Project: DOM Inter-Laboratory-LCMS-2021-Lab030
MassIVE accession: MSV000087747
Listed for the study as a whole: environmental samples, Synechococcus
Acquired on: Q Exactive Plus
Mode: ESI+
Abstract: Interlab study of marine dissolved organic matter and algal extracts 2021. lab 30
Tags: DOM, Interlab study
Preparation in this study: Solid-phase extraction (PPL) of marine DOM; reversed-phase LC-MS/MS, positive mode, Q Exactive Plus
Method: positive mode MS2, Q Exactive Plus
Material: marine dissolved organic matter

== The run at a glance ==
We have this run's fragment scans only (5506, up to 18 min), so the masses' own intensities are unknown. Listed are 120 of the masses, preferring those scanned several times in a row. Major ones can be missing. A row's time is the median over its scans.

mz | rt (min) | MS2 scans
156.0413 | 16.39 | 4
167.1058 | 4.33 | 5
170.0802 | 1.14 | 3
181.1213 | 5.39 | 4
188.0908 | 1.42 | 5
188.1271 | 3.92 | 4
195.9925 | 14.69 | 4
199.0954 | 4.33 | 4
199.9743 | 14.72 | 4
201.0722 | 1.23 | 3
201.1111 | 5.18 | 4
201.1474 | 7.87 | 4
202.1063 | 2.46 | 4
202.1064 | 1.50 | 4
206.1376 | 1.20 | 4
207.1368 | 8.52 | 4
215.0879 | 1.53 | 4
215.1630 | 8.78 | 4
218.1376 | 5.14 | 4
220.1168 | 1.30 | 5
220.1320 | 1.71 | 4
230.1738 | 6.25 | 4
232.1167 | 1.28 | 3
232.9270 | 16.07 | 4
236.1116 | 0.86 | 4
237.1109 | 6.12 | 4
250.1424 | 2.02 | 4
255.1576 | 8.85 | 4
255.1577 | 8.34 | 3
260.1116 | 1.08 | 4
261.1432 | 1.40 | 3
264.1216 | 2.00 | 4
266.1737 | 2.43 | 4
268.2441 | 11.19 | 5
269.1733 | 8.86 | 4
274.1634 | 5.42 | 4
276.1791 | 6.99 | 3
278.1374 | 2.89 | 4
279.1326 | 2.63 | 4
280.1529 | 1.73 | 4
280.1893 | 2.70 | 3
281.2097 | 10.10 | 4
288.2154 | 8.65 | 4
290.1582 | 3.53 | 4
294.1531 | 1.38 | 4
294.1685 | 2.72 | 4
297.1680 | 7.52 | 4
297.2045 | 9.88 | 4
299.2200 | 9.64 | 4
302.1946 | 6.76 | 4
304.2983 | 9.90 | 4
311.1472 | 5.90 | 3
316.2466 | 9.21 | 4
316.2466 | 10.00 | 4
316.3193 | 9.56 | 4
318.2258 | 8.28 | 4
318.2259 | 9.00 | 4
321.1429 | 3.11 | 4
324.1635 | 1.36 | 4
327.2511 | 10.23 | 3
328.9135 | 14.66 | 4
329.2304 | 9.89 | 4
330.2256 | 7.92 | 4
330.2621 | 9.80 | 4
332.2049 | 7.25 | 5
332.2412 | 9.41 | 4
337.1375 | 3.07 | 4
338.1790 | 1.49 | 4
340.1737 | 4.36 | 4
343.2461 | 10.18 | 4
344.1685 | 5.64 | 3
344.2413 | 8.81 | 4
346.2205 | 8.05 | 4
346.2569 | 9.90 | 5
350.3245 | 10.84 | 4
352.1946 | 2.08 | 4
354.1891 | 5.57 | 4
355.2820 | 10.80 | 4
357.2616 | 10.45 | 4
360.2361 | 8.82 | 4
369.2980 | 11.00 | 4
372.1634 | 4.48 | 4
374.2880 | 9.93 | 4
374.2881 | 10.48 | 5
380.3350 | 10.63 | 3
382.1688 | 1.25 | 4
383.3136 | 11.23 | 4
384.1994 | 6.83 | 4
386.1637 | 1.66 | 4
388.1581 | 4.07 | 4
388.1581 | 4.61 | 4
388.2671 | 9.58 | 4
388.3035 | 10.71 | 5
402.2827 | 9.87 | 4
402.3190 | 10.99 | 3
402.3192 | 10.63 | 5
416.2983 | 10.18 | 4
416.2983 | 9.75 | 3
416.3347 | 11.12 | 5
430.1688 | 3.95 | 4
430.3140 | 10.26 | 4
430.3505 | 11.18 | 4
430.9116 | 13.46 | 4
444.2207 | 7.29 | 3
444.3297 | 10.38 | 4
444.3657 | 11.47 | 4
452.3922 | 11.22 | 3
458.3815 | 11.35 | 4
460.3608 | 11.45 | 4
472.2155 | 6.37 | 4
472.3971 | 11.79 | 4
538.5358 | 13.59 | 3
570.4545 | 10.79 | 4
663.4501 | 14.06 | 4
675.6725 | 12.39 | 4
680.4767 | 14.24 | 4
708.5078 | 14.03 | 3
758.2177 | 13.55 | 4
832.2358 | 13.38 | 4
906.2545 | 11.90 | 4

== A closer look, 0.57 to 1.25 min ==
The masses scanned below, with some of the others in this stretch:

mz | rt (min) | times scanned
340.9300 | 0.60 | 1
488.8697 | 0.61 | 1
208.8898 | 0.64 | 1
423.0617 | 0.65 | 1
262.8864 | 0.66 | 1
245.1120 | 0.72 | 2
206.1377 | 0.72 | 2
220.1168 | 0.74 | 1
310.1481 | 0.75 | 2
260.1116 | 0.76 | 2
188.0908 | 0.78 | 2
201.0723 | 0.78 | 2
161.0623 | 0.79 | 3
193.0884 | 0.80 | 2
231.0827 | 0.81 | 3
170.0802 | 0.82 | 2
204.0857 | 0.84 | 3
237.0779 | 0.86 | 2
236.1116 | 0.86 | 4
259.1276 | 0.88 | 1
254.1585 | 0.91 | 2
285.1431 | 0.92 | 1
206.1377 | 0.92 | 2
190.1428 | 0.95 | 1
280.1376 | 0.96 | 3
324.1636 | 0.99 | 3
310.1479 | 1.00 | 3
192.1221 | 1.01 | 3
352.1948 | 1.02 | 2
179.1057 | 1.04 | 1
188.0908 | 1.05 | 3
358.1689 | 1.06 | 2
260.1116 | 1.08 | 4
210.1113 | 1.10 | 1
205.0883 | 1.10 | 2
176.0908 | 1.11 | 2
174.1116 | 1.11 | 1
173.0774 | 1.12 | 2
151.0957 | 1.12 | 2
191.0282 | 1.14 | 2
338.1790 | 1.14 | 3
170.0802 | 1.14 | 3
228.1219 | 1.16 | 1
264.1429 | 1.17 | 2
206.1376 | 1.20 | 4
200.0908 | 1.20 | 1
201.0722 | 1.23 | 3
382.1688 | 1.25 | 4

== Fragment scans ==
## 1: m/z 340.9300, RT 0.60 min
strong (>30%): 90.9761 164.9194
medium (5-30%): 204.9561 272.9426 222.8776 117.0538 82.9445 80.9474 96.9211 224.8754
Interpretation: Likely inorganic or metal-containing ion.

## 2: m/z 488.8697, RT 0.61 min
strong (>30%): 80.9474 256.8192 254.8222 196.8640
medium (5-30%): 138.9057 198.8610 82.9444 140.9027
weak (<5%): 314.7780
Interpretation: Likely inorganic or metal-containing ion.

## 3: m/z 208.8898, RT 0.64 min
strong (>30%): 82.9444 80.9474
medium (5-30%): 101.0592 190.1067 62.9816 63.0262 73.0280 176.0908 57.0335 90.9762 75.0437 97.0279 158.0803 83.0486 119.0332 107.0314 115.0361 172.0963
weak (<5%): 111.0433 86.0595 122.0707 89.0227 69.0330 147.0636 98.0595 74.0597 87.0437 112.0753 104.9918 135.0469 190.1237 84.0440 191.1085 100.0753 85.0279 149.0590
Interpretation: Not annotated.

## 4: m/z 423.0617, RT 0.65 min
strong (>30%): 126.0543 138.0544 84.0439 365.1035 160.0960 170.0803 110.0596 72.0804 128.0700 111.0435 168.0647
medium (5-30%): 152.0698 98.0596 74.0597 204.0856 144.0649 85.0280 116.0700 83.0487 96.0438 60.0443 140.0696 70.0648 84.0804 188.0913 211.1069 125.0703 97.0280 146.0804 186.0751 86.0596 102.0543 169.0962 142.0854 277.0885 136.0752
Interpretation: Small ions: 170.0803 C8H12NO3+, 169.0962 C8H13N2O2+, 168.0647 C8H10NO3+, 160.0960 C7H14NO3+, 152.0698 C8H10NO2+, 146.0804 C6H12NO3+, 144.0649 C6H10NO3+, 142.0854 C7H12NO2+, 140.0696 C7H10NO2+, 138.0544 C7H8NO2+, 136.0752 C8H10NO+, 128.0700 C6H10NO2+, 126.0543 C6H8NO2+, 125.0703 C6H9N2O+, 116.0700 C5H10NO2+, 111.0435 C6H7O2+, 110.0596 C6H8NO+, 102.0543 C4H8NO2+, 98.0596 C5H8NO+, 97.0280 C5H5O2+, 96.0438 C5H6NO+, 86.0596 C4H8NO+, 85.0280 C4H5O2+, 84.0804 C5H10N+, 84.0439 C4H6NO+, 83.0487 C5H7O+, 74.0597 C3H8NO+, 72.0804 C4H10N+, 70.0648 C4H8N+, 60.0443 C2H6NO+. Candidate ion formulas, none certain: C21H15N2O6S+, score 0.18.

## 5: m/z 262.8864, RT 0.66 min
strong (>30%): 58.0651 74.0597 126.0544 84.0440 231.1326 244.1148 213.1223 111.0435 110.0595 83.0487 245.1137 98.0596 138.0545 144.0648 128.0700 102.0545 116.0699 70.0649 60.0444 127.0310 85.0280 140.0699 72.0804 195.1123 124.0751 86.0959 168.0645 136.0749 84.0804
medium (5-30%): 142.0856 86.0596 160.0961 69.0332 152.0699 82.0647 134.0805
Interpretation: Small ions: 60.0444 C2H6NO+, 58.0651 C3H8N+.

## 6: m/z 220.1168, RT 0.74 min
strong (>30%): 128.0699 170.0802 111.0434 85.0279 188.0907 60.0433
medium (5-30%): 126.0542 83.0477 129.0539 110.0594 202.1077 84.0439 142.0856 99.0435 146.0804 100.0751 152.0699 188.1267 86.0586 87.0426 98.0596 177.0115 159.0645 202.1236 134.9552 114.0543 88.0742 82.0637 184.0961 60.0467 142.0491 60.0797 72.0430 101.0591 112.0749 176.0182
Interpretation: C9H18NO5+; most likely C9H17NO5 as [M+H]+. No structure assigned. Class: Organooxygen compounds.
Peak assignments:
188.0907: C8H14NO4+ (loss of CH4O)
184.0961: C9H14NO3+ (loss of 2 H2O)
170.0802: C8H12NO3+
159.0645: C7H11O4+ (loss of C2H7NO)
152.0699: C8H10NO2+
146.0804: C6H12NO3+ (loss of C3H6O2)
142.0856: C7H12NO2+ (loss of C2H6O3)
142.0491: C6H8NO3+
129.0539: C6H9O3+ (loss of C3H9NO2)
128.0699: C6H10NO2+ (loss of C3H8O3)
126.0542: C6H8NO2+
114.0543: C5H8NO2+
112.0749: C6H10NO+
111.0434: C6H7O2+
110.0594: C6H8NO+
101.0591: C5H9O2+
100.0751: C5H10NO+
99.0435: C5H7O2+
98.0596: C5H8NO+
88.0742: C4H10NO+
87.0426: C4H7O2+
86.0586: C4H8NO+
85.0279: C4H5O2+
84.0439: C4H6NO+
83.0477: C5H7O+
82.0637: C5H8N+
72.0430: C3H6NO+
60.0797: C3H10N+
60.0433: C2H6NO+

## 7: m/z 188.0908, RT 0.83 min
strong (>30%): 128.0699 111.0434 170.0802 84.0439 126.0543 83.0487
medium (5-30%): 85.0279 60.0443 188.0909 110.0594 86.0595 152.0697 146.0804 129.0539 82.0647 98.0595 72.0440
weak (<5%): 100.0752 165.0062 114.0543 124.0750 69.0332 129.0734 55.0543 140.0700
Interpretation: Composition C8H14NO4+; not identified further. Class: Organooxygen compounds.
Peak assignments:
188.0909: precursor
170.0802: C8H12NO3+ (loss of H2O)
152.0697: C8H10NO2+ (loss of 2 H2O)
146.0804: C6H12NO3+ (loss of C2H2O)
129.0539: C6H9O3+ (loss of C2H5NO)
128.0699: C6H10NO2+ (loss of C2H4O2)
126.0543: C6H8NO2+ (loss of C2H6O2)
111.0434: C6H7O2+ (loss of C2H7NO2)
110.0594: C6H8NO+ (loss of C2H6O3)
100.0752: C5H10NO+ (loss of C3H4O3)
98.0595: C5H8NO+ (loss of C3H6O3)
86.0595: C4H8NO+
85.0279: C4H5O2+
84.0439: C4H6NO+
83.0487: C5H7O+
82.0647: C5H8N+
72.0440: C3H6NO+
60.0443: C2H6NO+

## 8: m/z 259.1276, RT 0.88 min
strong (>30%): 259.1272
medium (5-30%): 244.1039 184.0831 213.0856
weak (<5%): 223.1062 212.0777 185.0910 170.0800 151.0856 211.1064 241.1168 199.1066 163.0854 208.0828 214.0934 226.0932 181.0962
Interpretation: C11H19N2O5+; most likely C11H18N2O5 as [M+H]+. No structure assigned.
Peak assignments:
259.1272: precursor
244.1039: C10H16N2O5+•
241.1168: C11H17N2O4+ (loss of H2O)
223.1062: C11H15N2O3+ (loss of 2 H2O)
213.0856: C9H13N2O4+ (loss of C2H6O)
212.0777: C9H12N2O4+•
211.1064: C10H15N2O3+ (loss of CH4O2)
199.1066: C9H15N2O3+ (loss of C2H4O2)
185.0910: C8H13N2O3+ (loss of C3H6O2)
184.0831: C8H12N2O3+•
170.0800: C8H12NO3+ (loss of C3H7NO2)
151.0856: C8H11N2O+
Ranked candidates for C11H18N2O5 [M+H]+:
aplysiapalythine C, CN=C1CC(O)(CO)CC(NCC(=O)O)=C1OC, p=29%
COC1=C(NC=C(O)CO)CC(O)(CO)CC1=N (in silico), p=6%
something else, p=65%

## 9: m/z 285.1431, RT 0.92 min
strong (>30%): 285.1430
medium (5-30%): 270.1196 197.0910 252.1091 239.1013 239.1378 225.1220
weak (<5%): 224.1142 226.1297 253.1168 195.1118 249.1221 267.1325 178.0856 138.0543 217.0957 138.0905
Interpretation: Likely Palythene, CC=CNC1=C(OC)C(=NCC(=O)O)CC(O)(CO)C1 (C13H20N2O5, [M+H]+). Class: Carboxylic acids and derivatives.
Peak assignments:
285.1430: precursor
270.1196: C12H18N2O5+•
267.1325: C13H19N2O4+ (loss of H2O)
253.1168: C12H17N2O4+ (loss of CH4O)
252.1091: C12H16N2O4+•
249.1221: C13H17N2O3+ (loss of 2 H2O)
239.1378: C12H19N2O3+ (loss of CH2O2)
239.1013: C11H15N2O4+ (loss of C2H6O)
226.1297: C11H18N2O3+•
225.1220: C11H17N2O3+ from *N=C1CC(O)(CO)CC(NC=CC)=C1OC
224.1142: C11H16N2O3+•
197.0910: C9H13N2O3+ (loss of C4H8O2)
195.1118: C10H15N2O2+ (loss of C3H6O3)
Ranked candidates for C13H20N2O5 [M+H]+:
Palythene, CC=CNC1=C(OC)C(=NCC(=O)O)CC(O)(CO)C1, p=76%
something else, p=24%

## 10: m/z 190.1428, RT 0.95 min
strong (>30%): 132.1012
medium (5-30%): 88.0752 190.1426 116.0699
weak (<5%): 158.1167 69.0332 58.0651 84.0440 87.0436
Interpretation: C9H20NO3+; most likely C9H19NO3 as [M+H]+. No structure assigned.
Peak assignments:
190.1426: precursor
158.1167: C8H16NO2+ (loss of CH4O)
132.1012: C6H14NO2+ (loss of C3H6O)
116.0699: C5H10NO2+ (loss of C4H10O)
88.0752: C4H10NO+
69.0332: C4H5O+
58.0651: C3H8N+
Ranked candidates for C9H19NO3 [M+H]+:
4-[bis(2-hydroxyethyl)amino]pentan-2-one, CC(=O)CC(C)N(CCO)CCO, p=6%
4-(dimethylamino)-6-methoxy-2-methyloxan-3-ol, COC1CC(N(C)C)C(O)C(C)O1, p=5%
something else, p=89%

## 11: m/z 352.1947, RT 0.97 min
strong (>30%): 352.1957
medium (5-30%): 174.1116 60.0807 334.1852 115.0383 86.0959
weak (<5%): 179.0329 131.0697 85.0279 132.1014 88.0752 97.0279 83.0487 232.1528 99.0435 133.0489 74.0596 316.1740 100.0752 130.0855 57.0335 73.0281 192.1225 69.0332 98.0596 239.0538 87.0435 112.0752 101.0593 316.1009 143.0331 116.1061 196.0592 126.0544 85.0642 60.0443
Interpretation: Composition C15H30NO8+; not identified further.
Peak assignments:
352.1957: precursor
316.1740: C15H26NO6+ (loss of 2 H2O)
232.1528: C11H22NO4+
192.1225: C8H18NO4+
179.0329: C9H7O4+
174.1116: C8H16NO3+
143.0331: C6H7O4+
133.0489: C5H9O4+
132.1014: C6H14NO2+
131.0697: C6H11O3+
130.0855: C6H12NO2+
126.0544: C6H8NO2+
116.1061: C6H14NO+
115.0383: C5H7O3+
112.0752: C6H10NO+
101.0593: C5H9O2+
100.0752: C5H10NO+
99.0435: C5H7O2+
98.0596: C5H8NO+
97.0279: C5H5O2+
88.0752: C4H10NO+
87.0435: C4H7O2+
86.0959: C5H12N+
85.0642: C5H9O+
85.0279: C4H5O2+
83.0487: C5H7O+
74.0596: C3H8NO+
73.0281: C3H5O2+
69.0332: C4H5O+
60.0807: C3H10N+
60.0443: C2H6NO+
57.0335: C3H5O+

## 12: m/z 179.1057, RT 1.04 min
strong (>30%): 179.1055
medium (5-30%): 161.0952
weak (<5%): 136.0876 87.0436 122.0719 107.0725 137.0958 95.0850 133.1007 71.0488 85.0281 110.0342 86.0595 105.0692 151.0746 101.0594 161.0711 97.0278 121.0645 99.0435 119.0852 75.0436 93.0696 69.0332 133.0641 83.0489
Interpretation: Composition C11H15O2+; not identified further.
Peak assignments:
179.1055: precursor
161.0952: C11H13O+ (loss of H2O)
151.0746: C9H11O2+ (loss of C2H4)
137.0958: C9H13O+ (loss of C2H2O)
136.0876: C9H12O+•
133.1007: C10H13+ (loss of CH2O2)
122.0719: C8H10O+•
121.0645: C8H9O+ (loss of C3H6O)
105.0692: C8H9+ (loss of C3H6O2)
101.0594: C5H9O2+ (loss of C6H6)
97.0278: C5H5O2+ (loss of C6H10)
95.0850: C7H11+ (loss of C4H4O2)
87.0436: C4H7O2+ (loss of C7H8)
85.0281: C4H5O2+ (loss of C7H10)
71.0488: C4H7O+

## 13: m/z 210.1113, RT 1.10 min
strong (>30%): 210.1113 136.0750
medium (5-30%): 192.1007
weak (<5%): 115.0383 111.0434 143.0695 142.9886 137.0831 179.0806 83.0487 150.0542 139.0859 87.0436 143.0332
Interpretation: Composition C11H16NO3+; not identified further.
Peak assignments:
210.1113: precursor
192.1007: C11H14NO2+ (loss of H2O)
143.0695: C7H11O3+ (loss of C4H5N)
136.0750: C8H10NO+ (loss of C3H6O2)
115.0383: C5H7O3+ (loss of C6H9N)
111.0434: C6H7O2+ (loss of C5H9NO)

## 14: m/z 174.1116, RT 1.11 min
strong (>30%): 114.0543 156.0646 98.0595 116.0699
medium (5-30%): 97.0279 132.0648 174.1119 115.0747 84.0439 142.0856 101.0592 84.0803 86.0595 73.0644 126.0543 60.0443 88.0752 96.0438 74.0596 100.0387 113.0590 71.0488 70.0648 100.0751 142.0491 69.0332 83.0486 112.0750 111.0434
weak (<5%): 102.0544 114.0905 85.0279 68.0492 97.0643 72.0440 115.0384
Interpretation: Composition C8H16NO3+; not identified further.
Peak assignments:
174.1119: precursor
142.0856: C7H12NO2+ (loss of CH4O)
132.0648: C5H10NO3+ (loss of C3H6)
126.0543: C6H8NO2+
116.0699: C5H10NO2+ (loss of C3H6O)
115.0747: C6H11O2+ (loss of C2H5NO)
115.0384: C5H7O3+ (loss of C3H9N)
114.0905: C6H12NO+ (loss of C2H4O2)
114.0543: C5H8NO2+ (loss of C3H8O)
113.0590: C6H9O2+ (loss of C2H7NO)
112.0750: C6H10NO+ (loss of C2H6O2)
111.0434: C6H7O2+
102.0544: C4H8NO2+ (loss of C4H8O)
101.0592: C5H9O2+ (loss of C3H7NO)
100.0751: C5H10NO+ (loss of C3H6O2)
100.0387: C4H6NO2+ (loss of C4H10O)
98.0595: C5H8NO+ (loss of C3H8O2)
97.0643: C6H9O+ (loss of C2H7NO2)
97.0279: C5H5O2+
96.0438: C5H6NO+
88.0752: C4H10NO+ (loss of C4H6O2)
86.0595: C4H8NO+ (loss of C4H8O2)
85.0279: C4H5O2+ (loss of C4H11NO)
84.0803: C5H10N+ (loss of C3H6O3)
84.0439: C4H6NO+ (loss of C4H10O2)
83.0486: C5H7O+ (loss of C3H9NO2)
74.0596: C3H8NO+
73.0644: C4H9O+
72.0440: C3H6NO+
71.0488: C4H7O+
70.0648: C4H8N+
69.0332: C4H5O+
68.0492: C4H6N+
60.0443: C2H6NO+

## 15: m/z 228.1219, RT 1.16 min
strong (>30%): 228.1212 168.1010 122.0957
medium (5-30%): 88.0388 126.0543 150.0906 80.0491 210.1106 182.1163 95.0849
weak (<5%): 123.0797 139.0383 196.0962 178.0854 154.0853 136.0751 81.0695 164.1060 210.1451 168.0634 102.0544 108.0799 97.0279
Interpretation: C11H18NO4+; most likely C11H17NO4 as [M+H]+. No structure assigned.
Peak assignments:
228.1212: precursor
210.1106: C11H16NO3+ (loss of H2O)
196.0962: C10H14NO3+ (loss of CH4O)
182.1163: C10H16NO2+ (loss of CH2O2)
168.1010: C9H14NO2+ (loss of C2H4O2)
150.0906: C9H12NO+ (loss of C2H6O3)
139.0383: C7H7O3+ (loss of C4H11NO)
126.0543: C6H8NO2+
123.0797: C8H11O+
122.0957: C8H12N+
95.0849: C7H11+
88.0388: C3H6NO2+
80.0491: C5H6N+

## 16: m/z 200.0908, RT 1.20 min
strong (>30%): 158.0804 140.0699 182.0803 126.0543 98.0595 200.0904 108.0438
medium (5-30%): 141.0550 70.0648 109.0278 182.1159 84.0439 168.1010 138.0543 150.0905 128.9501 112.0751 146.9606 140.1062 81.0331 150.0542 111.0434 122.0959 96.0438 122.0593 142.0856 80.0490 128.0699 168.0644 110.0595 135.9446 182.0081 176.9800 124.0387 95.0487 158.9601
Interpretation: Composition C9H14NO4+; not identified further. May be an in-source fragment.
Peak assignments:
200.0904: precursor
182.0803: C9H12NO3+ (loss of H2O)
168.0644: C8H10NO3+ (loss of CH4O)
158.0804: C7H12NO3+ (loss of C2H2O)
150.0542: C8H8NO2+
142.0856: C7H12NO2+ (loss of C2H2O2)
140.0699: C7H10NO2+ (loss of C2H4O2)
138.0543: C7H8NO2+ (loss of C2H6O2)
128.0699: C6H10NO2+ (loss of C3H4O2)
126.0543: C6H8NO2+ (loss of C3H6O2)
124.0387: C6H6NO2+ (loss of C3H8O2)
122.0959: C8H12N+ (loss of CH2O4)
122.0593: C7H8NO+ (loss of C2H6O3)
112.0751: C6H10NO+ (loss of C3H4O3)
111.0434: C6H7O2+ (loss of C3H7NO2)
110.0595: C6H8NO+ (loss of C3H6O3)
109.0278: C6H5O2+ (loss of C3H9NO2)
108.0438: C6H6NO+ (loss of C3H8O3)
98.0595: C5H8NO+
96.0438: C5H6NO+
95.0487: C6H7O+
84.0439: C4H6NO+
81.0331: C5H5O+
80.0490: C5H6N+
70.0648: C4H8N+

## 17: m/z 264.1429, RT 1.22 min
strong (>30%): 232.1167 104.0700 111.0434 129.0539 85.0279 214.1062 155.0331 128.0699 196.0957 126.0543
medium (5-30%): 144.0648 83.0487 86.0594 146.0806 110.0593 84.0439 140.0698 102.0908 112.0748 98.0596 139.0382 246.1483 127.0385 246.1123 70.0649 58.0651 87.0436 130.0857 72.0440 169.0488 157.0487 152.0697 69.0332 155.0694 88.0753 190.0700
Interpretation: C11H22NO6+; most likely C11H21NO6 as [M+H]+. No structure assigned. Class: Organooxygen compounds.
Peak assignments:
232.1167: C10H18NO5+ (loss of CH4O)
214.1062: C10H16NO4+
196.0957: C10H14NO3+
190.0700: C7H12NO5+ (loss of C4H10O)
169.0488: C8H9O4+
155.0694: C8H11O3+
152.0697: C8H10NO2+
146.0806: C6H12NO3+
144.0648: C6H10NO3+
140.0698: C7H10NO2+
139.0382: C7H7O3+
130.0857: C6H12NO2+
129.0539: C6H9O3+
128.0699: C6H10NO2+
127.0385: C6H7O3+
126.0543: C6H8NO2+
112.0748: C6H10NO+
111.0434: C6H7O2+
110.0593: C6H8NO+
104.0700: C4H10NO2+
102.0908: C5H12NO+
98.0596: C5H8NO+
88.0753: C4H10NO+
87.0436: C4H7O2+
86.0594: C4H8NO+
85.0279: C4H5O2+
84.0439: C4H6NO+
83.0487: C5H7O+
72.0440: C3H6NO+
70.0649: C4H8N+
69.0332: C4H5O+
58.0651: C3H8N+

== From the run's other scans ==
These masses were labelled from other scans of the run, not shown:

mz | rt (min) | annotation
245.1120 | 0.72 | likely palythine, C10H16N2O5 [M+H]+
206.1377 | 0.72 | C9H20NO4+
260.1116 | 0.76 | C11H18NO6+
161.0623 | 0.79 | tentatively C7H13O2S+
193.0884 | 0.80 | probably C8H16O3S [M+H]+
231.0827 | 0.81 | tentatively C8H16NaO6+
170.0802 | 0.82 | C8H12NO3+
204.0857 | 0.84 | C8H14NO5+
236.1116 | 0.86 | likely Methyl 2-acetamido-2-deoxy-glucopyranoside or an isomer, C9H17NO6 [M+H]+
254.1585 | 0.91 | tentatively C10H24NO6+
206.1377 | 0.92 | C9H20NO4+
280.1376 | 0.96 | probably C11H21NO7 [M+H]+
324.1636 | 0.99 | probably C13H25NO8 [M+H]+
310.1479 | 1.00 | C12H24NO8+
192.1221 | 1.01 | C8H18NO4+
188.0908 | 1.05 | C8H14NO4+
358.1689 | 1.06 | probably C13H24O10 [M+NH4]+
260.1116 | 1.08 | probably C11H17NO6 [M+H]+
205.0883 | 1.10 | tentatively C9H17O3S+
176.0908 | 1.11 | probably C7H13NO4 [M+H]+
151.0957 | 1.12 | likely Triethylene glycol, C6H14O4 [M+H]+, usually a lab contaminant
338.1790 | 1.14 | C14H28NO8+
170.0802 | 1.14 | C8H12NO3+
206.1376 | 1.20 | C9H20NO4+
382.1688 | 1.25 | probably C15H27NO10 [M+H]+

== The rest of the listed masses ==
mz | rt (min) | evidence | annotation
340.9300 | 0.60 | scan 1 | probably an inorganic or metal-containing ion
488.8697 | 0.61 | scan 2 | probably an inorganic or metal-containing ion
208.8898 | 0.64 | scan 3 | unlabelled
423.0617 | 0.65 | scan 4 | unlabelled
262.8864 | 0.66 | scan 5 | unlabelled
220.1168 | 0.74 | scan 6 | probably C9H17NO5 [M+H]+
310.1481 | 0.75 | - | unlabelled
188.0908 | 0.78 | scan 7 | C8H14NO4+
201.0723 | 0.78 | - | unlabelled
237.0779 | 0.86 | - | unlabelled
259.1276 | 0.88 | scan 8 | probably C11H18N2O5 [M+H]+
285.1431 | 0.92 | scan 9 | likely Palythene, C13H20N2O5 [M+H]+
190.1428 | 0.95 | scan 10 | probably C9H19NO3 [M+H]+
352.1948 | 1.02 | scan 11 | C15H30NO8+
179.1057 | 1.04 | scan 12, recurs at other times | C11H15O2+ (perhaps background, or a peak's tail)
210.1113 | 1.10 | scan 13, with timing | probably [M+H-H2O]+ of the molecule that gives 228.1219 (C11H17NO4)
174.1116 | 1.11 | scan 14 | C8H16NO3+
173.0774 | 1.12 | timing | probably [M+Na]+ of the molecule that gives 151.0957 (likely Triethylene glycol), usually a lab contaminant
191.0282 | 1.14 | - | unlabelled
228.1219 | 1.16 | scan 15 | probably C11H17NO4 [M+H]+
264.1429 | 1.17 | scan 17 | probably C11H21NO6 [M+H]+
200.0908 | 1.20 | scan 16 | C9H14NO4+
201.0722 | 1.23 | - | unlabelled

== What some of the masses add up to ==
- At 1.12 min, 2 masses probably come from one molecule, likely Triethylene glycol (C6H14O4), usually a lab contaminant: 151.0957 [M+H]+ and 173.0774 [M+Na]+.
- At 1.16 min, 2 masses probably come from one molecule, C11H17NO4: 228.1219 [M+H]+ and 210.1113 [M+H-H2O]+.